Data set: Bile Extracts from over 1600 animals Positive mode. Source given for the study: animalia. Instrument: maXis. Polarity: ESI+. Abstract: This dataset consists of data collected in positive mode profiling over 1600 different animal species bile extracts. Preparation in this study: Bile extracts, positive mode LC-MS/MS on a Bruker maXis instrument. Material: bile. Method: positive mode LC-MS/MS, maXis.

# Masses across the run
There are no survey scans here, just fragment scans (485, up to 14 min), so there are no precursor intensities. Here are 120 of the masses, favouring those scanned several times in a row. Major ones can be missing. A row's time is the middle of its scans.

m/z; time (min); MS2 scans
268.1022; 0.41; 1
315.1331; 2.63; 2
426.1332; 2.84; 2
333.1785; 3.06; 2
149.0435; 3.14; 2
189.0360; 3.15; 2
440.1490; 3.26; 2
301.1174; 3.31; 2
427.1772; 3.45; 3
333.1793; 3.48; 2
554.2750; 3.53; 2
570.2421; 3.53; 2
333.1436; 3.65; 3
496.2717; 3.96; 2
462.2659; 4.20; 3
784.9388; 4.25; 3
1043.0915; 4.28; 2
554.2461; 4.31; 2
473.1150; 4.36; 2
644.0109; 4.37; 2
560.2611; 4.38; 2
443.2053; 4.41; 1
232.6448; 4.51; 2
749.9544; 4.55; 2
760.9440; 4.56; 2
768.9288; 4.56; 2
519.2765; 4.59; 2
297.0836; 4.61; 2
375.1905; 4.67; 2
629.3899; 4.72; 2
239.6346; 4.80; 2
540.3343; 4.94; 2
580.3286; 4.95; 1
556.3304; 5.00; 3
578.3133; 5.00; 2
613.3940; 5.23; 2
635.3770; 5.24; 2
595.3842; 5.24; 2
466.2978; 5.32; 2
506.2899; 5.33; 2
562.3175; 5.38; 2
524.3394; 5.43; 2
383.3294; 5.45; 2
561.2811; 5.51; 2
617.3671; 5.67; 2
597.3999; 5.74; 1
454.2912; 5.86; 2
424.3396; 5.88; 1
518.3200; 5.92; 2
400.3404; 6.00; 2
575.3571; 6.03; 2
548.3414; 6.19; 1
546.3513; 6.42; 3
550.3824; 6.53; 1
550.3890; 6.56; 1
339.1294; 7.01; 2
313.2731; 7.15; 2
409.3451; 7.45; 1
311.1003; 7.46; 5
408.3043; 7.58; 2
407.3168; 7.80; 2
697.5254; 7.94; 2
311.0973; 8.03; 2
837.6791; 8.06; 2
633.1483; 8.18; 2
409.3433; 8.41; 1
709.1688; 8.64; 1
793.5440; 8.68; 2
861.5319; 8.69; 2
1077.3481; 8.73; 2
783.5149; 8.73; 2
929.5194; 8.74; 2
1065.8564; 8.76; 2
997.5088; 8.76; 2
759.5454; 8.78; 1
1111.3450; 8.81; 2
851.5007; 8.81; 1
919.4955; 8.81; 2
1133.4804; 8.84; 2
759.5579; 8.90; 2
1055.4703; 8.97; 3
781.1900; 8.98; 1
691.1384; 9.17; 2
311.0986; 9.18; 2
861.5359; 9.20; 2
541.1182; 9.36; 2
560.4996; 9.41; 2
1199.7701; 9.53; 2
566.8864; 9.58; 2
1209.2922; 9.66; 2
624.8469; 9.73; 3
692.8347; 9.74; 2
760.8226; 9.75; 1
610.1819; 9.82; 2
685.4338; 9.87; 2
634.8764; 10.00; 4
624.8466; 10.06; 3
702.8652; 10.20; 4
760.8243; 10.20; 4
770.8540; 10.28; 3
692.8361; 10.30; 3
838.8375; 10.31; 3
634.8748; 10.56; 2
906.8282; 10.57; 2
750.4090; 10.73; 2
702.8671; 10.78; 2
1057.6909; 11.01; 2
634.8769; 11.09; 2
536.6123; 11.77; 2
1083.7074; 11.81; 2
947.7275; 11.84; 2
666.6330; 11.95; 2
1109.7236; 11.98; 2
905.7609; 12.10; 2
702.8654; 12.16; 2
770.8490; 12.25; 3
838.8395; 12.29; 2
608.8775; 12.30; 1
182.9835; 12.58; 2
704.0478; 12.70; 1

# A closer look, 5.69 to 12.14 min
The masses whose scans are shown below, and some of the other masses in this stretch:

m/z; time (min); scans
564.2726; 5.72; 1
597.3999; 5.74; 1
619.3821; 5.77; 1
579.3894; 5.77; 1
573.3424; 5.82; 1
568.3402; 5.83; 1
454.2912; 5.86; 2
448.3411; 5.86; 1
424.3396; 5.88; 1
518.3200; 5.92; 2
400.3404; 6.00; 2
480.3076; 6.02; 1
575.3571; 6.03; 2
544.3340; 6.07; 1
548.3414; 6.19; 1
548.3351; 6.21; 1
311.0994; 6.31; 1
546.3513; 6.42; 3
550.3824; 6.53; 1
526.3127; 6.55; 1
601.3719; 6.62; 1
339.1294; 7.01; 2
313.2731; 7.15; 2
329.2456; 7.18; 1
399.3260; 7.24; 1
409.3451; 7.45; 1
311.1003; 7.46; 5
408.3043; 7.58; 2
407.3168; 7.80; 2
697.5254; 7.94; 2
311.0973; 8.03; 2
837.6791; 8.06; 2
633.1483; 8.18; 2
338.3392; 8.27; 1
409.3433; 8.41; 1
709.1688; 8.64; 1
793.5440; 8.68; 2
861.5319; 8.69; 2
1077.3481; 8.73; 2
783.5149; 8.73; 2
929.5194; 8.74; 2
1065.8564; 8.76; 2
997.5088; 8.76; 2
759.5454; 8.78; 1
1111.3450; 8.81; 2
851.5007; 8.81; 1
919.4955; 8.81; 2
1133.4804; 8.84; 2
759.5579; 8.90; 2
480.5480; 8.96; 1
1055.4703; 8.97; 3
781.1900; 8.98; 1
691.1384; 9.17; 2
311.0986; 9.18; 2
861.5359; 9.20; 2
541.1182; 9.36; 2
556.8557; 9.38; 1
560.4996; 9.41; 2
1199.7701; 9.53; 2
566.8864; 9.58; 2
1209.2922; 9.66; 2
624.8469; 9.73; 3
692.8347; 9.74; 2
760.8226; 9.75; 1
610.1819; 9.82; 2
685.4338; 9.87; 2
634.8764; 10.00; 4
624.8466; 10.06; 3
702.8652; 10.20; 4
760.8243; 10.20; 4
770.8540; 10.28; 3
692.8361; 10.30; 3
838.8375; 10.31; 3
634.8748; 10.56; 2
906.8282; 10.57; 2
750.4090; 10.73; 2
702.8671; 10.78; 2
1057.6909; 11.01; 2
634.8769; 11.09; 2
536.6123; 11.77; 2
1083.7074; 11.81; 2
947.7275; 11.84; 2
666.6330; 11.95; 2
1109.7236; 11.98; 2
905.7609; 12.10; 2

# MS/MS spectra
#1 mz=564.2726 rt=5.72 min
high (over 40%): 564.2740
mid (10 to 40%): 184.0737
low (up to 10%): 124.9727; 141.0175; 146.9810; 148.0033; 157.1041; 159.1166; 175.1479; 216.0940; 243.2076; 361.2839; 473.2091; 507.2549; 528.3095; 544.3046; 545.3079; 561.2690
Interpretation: Losses from the precursor: C3H9NO2 to 473.2091. Fragments with one fitting formula: 159.1166 C12H15+.

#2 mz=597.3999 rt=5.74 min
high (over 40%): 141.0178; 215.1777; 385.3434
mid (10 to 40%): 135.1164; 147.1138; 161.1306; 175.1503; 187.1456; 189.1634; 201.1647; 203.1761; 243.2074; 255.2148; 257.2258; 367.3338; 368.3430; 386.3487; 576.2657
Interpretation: Tentative composition C33H57O9+. This ion alone may not settle the call.
Peak assignments: 135.1164 = C10H15+ | 141.0178 = C6H5O4+ | 189.1634 = C14H21+ | 215.1777 = C16H23+ | 257.2258 = C19H29+ | 367.3338 = C27H43+ | 368.3430 = C27H44+• | 385.3434 = C27H45O+

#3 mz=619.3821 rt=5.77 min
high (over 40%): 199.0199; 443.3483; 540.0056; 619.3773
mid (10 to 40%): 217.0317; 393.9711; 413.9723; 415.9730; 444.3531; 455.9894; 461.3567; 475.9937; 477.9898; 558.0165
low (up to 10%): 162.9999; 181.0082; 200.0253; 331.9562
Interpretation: Tentative composition C33H56NaO9+.
Peak assignments: 162.9999 = C6H4NaO4+ | 199.0199 = C6H8NaO6+ | 217.0317 = C6H10NaO7+ | 443.3483 = C27H48NaO3+ (loss of C6H8O6) | 461.3567 = C27H50NaO4+ (loss of C6H6O5) | 619.3773 = C33H56NaO9+ (precursor)

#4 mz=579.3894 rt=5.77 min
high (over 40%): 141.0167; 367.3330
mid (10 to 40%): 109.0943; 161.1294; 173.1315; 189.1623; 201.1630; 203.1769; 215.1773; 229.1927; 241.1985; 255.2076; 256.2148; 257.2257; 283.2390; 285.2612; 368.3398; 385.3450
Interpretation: Ion formula C33H55O8+; adduct and structure open. This scan alone may not settle the call. Some main peaks are unassigned, so the spectrum may be mixed.

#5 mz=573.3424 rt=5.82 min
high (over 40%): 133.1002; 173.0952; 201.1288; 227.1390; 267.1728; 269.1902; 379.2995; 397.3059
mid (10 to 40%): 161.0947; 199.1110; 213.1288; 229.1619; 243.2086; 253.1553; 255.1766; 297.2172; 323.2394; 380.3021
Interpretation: Fragments with one fitting formula: 133.1002 C10H13+.

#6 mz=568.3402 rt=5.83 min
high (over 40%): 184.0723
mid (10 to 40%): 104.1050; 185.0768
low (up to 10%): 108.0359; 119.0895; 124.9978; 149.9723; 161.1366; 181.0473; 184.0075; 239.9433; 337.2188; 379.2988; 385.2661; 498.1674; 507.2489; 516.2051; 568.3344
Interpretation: Likely the lipid LPC 22:6 (C30H50NO7P, [M+H]+). This scan alone may not settle the call.
Peak assignments: 184.0723 = C5H15NO4P+ | 568.3344 = C30H51NO7P+ (precursor)

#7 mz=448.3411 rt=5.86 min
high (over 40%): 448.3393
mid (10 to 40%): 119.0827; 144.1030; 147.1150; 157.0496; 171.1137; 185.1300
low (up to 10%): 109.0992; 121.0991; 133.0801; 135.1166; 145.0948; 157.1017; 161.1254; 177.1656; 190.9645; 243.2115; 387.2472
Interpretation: Tentative composition C27H46NO4+. This scan alone may not settle the call.

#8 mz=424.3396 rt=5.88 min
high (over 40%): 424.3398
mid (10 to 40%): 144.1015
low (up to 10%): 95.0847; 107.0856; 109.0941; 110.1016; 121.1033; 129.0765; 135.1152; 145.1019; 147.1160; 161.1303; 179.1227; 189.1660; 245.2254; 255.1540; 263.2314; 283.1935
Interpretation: Tentative composition C25H46NO4+.

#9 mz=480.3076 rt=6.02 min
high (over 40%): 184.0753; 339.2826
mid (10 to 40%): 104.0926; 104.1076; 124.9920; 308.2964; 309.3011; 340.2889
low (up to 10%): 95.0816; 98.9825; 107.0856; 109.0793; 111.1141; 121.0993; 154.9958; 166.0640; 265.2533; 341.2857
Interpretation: Ion formula C23H47NO7P+; adduct and structure open. This scan alone may not settle the call.

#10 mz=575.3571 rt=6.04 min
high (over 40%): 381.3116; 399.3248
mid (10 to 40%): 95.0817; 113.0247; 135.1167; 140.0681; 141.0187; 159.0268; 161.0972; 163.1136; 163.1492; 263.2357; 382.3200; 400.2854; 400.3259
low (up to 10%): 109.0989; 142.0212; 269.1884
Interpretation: Losses from the precursor: C6H8O6 to 399.3248. Fragments with one fitting formula: 141.0187 C6H5O4+, 135.1167 C10H15+.

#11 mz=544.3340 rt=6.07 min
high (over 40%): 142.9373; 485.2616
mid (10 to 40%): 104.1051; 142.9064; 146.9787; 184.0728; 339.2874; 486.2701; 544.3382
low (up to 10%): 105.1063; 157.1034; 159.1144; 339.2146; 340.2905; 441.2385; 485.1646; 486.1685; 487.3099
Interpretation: C26H52NNaO7P+; most likely C26H52NO7P as [M+Na]+. No structure assigned.
Peak assignments: 441.2385 = C21H39NaO6P+ (loss of C5H13NO) | 485.2616 = C23H43NaO7P+ (loss of C3H9N) | 544.3382 = C26H52NNaO7P+ (precursor)

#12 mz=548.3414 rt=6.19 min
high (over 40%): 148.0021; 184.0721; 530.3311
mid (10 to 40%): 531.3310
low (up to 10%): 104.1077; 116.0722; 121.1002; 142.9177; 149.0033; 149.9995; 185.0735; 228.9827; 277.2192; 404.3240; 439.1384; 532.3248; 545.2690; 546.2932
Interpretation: Losses from the precursor: H2O to 530.3311. Fragments with one fitting formula: 104.1077 C5H14NO+.

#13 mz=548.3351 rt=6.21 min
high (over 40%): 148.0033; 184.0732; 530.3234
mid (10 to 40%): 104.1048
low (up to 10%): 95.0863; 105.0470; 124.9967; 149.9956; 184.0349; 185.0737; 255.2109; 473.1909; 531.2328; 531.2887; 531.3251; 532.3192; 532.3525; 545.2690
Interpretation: Tentative composition C27H51NO8P+.
Peak assignments: 95.0863 = C7H11+ | 149.9956 = C3H5NO4P+ | 184.0732 = C5H15NO4P+ | 255.2109 = C19H27+ | 530.3234 = C27H49NO7P+ (loss of H2O)

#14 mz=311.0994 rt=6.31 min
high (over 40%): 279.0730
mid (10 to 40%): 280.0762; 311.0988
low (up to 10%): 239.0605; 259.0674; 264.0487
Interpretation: Tentatively COC(=O)c1cccnc1Nc1cccc(C(F)(F)F)c1C (C15H13F3N2O2, [M+H]+).
Candidates for C15H13F3N2O2 [M+H]+, with the chance of each: COC(=O)c1cccnc1Nc1cccc(C(F)(F)F)c1C, p=0.70 | other, p=0.30
Peak assignments: 279.0730 = C14H10F3N2O+ (loss of CH4O) | 311.0988 = C15H14F3N2O2+ (precursor)

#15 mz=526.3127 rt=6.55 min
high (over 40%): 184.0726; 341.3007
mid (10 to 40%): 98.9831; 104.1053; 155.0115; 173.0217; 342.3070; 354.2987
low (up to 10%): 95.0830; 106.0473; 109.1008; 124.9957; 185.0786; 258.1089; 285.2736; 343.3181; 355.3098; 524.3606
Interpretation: A weak lead: LPS 18:0, C24H48NO9P, [M+H]+.
Peak assignments: 98.9831 = H4O4P+ | 184.0726 = C5H15NO4P+ | 354.2987 = C21H40NO3+ (loss of C3H9O6P)

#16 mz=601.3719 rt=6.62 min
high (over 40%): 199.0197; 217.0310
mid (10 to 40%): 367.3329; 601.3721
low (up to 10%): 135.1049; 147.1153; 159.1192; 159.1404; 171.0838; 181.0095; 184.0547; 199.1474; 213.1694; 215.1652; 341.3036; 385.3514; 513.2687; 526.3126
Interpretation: C33H54NaO8+; most likely C33H54O8 as [M+Na]+. No structure assigned.
Peak assignments: 181.0095 = C6H6NaO5+ | 199.0197 = C6H8NaO6+ | 199.1474 = C15H19+ | 217.0310 = C6H10NaO7+ | 341.3036 = C21H41O3+ | 601.3721 = C33H54NaO8+ (precursor)

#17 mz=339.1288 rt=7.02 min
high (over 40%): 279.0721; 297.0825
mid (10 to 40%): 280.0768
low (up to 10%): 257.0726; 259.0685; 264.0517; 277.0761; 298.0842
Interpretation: Tentative composition C17H18F3N2O2+.
Candidates for C17H17F3N2O2 [M+H]+, with the chance of each: Cc1c(Nc2ncccc2C(=O)OC(C)C)cccc1C(F)(F)F, p=0.24 | other, p=0.76
Peak assignments: 279.0721 = C14H10F3N2O+ (loss of C3H8O) | 297.0825 = C14H12F3N2O2+ (loss of C3H6)

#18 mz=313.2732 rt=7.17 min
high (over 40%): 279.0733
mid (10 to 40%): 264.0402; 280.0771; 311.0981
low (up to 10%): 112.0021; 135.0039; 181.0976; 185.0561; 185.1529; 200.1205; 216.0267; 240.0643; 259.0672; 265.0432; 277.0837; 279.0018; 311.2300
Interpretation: Tentative composition C19H37O3+. This scan alone may not settle the call. Some main peaks are unassigned, so the spectrum may be mixed.

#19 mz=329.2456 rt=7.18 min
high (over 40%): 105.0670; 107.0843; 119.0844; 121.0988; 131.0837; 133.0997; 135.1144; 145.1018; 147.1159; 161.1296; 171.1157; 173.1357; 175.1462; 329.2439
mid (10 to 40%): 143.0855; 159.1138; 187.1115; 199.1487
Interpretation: Fragments with one fitting formula: 171.1157 C13H15+, 147.1159 C11H15+, 143.0855 C11H11+.

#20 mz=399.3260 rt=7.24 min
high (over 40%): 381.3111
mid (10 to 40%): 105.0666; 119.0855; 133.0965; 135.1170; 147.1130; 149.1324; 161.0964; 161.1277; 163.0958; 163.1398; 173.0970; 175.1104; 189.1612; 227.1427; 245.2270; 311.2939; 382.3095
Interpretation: Tentative composition C27H43O2+.

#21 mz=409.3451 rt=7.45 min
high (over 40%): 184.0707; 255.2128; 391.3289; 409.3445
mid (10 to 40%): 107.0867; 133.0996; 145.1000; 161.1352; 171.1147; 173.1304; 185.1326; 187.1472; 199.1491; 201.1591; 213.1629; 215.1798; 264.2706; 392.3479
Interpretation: Fragments with one fitting formula: 145.1000 C11H13+.

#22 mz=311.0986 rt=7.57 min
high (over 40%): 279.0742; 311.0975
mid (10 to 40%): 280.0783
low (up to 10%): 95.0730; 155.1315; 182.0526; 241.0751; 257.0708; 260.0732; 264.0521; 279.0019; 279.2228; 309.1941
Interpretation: Tentatively COC(=O)c1cccnc1Nc1cccc(C(F)(F)F)c1C (C15H13F3N2O2, [M+H]+).
Candidates for C15H13F3N2O2 [M+H]+, with the chance of each: COC(=O)c1cccnc1Nc1cccc(C(F)(F)F)c1C, p=0.68 | other, p=0.32
Peak assignments: 279.0742 = C14H10F3N2O+ (loss of CH4O) | 311.0975 = C15H14F3N2O2+ (precursor)

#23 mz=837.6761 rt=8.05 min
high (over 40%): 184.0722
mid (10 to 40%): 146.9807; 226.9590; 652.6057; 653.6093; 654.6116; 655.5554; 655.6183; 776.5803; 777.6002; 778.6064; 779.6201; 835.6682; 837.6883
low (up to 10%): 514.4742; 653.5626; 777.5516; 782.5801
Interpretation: A weak lead: SM 44:4;O2, C49H93N2O6P, [M+H]+. This scan alone may not settle the call.
Peak assignments: 184.0722 = C5H15NO4P+ | 653.5626 = C40H78O4P+ (loss of C9H16N2O2) | 655.5554 = C38H76N2O4P+ (loss of C11H18O2) | 777.6002 = C46H84NO6P+• | 778.6064 = C46H85NO6P+ (loss of C3H9N) | 779.6201 = C46H86NO6P+• | 837.6883 = C49H94N2O6P+ (precursor)

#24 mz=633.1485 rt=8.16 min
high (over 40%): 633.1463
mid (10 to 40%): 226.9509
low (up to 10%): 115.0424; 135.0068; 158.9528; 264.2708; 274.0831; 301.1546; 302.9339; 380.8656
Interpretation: Reads as siloxane background ion. This scan alone may not settle the call.

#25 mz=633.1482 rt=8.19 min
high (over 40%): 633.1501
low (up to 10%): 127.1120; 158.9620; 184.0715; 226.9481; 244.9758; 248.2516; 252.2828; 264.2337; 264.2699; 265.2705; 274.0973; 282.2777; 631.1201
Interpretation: Reads as siloxane background ion. This scan alone may not settle the call.

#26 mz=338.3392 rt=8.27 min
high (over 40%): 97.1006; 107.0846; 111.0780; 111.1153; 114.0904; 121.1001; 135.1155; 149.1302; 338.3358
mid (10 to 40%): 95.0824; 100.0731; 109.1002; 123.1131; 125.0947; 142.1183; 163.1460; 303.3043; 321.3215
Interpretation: Ion formula C22H44NO+; adduct and structure open. This scan alone may not settle the call. Some main peaks are unassigned, so the spectrum may be mixed.

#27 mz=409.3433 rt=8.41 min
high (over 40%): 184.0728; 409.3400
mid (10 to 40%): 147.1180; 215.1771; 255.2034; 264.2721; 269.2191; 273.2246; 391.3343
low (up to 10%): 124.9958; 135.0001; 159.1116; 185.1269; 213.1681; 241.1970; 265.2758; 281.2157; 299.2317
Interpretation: Losses from the precursor: H2O to 391.3343.

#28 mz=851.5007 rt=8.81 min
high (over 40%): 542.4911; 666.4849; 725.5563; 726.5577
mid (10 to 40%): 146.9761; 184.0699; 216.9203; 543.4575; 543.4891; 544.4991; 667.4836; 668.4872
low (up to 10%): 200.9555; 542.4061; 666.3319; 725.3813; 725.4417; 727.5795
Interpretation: Tentative composition C46H78KNaO8P+. This ion alone may not settle the call.

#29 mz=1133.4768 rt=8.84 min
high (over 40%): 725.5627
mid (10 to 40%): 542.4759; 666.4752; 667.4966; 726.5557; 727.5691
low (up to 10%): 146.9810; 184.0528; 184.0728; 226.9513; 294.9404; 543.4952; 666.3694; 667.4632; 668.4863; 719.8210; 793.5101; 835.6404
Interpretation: Tentative composition C56H77O24+.
Peak assignments: 666.4752 = C49H62O+•

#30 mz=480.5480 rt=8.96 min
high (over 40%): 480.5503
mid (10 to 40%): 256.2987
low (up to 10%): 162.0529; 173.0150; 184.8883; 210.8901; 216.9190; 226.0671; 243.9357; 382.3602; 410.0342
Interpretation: Tentative composition C33H70N+.

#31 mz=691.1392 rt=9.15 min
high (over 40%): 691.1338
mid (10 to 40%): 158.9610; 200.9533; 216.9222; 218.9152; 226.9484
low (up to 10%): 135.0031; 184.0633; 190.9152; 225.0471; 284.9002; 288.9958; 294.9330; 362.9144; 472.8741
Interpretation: Reads as inorganic or metal-containing ion.

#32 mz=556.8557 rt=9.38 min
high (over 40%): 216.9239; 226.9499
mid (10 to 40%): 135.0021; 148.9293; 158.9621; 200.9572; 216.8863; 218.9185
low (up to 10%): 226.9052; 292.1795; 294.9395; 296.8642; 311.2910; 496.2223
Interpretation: Reads as inorganic or metal-containing ion.

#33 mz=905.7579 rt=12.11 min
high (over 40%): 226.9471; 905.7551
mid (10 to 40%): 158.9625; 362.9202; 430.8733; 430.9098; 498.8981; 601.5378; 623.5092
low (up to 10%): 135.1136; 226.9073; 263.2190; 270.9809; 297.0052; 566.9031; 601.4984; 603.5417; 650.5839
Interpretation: Tentative composition C59H101O6+. Some main peaks are unassigned, so the spectrum may be mixed.

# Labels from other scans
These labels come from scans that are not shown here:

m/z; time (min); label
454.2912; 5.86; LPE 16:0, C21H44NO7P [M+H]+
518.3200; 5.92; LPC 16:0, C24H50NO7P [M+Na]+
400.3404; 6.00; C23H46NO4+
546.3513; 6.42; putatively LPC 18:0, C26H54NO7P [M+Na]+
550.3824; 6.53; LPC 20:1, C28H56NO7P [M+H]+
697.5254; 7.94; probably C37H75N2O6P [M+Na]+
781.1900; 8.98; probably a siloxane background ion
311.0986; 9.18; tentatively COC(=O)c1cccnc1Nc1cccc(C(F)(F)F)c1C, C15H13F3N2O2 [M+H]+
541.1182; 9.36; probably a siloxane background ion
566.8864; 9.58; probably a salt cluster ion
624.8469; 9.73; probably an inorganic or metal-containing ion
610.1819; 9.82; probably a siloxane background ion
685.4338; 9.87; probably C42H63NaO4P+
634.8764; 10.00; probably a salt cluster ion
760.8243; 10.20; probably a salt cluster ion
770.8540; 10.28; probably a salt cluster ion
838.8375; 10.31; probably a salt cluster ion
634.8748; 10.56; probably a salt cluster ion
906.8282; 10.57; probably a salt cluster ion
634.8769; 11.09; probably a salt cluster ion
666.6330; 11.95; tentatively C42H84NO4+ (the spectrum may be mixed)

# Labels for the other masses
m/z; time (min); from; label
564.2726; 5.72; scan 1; unassigned
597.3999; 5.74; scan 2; tentatively C33H57O9+
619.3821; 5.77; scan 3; tentatively C33H56NaO9+
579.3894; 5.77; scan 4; probably C33H55O8+ (the spectrum may be mixed)
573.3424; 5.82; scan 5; unassigned
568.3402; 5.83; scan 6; likely LPC 22:6, C30H50NO7P [M+H]+
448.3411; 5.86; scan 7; tentatively C27H46NO4+
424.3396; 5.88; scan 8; tentatively C25H46NO4+
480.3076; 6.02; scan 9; probably C23H47NO7P+
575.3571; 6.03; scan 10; unassigned
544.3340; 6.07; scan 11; probably C26H52NO7P [M+Na]+
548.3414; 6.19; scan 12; unassigned
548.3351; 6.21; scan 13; tentatively C27H51NO8P+
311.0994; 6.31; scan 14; tentatively COC(=O)c1cccnc1Nc1cccc(C(F)(F)F)c1C, C15H13F3N2O2 [M+H]+
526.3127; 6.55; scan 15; tentatively LPS 18:0, C24H48NO9P [M+H]+
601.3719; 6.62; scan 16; probably C33H54O8 [M+Na]+
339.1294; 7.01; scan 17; tentatively C17H18F3N2O2+
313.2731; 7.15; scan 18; tentatively C19H37O3+ (the spectrum may be mixed)
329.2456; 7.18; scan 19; unassigned
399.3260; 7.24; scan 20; tentatively C27H43O2+
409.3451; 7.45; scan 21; unassigned
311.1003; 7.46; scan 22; tentatively COC(=O)c1cccnc1Nc1cccc(C(F)(F)F)c1C, C15H13F3N2O2 [M+H]+
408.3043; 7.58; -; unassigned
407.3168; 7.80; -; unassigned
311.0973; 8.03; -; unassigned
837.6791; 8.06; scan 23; tentatively SM 44:4;O2, C49H93N2O6P [M+H]+
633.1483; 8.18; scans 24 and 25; probably a siloxane background ion
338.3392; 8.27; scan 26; probably C22H44NO+ (the spectrum may be mixed)
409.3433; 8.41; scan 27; unassigned
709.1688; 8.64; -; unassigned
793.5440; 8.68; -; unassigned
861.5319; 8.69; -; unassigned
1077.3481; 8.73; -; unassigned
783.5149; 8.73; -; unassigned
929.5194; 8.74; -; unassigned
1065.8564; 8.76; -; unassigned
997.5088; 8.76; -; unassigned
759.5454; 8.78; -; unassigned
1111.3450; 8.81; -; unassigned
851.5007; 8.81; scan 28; tentatively C46H78KNaO8P+
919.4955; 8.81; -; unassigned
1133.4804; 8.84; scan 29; tentatively C56H77O24+
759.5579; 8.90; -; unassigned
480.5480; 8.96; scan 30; tentatively C33H70N+
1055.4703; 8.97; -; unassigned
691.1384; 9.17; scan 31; probably an inorganic or metal-containing ion
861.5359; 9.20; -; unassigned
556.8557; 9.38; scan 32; probably an inorganic or metal-containing ion
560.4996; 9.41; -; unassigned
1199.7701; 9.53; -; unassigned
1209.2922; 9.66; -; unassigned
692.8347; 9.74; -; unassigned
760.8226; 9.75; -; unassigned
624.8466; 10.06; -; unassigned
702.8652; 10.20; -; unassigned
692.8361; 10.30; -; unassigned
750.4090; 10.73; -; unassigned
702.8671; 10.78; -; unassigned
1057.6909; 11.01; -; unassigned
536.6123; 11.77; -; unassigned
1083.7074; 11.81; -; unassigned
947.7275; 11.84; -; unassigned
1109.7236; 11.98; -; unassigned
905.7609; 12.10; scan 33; tentatively C59H101O6+ (the spectrum may be mixed)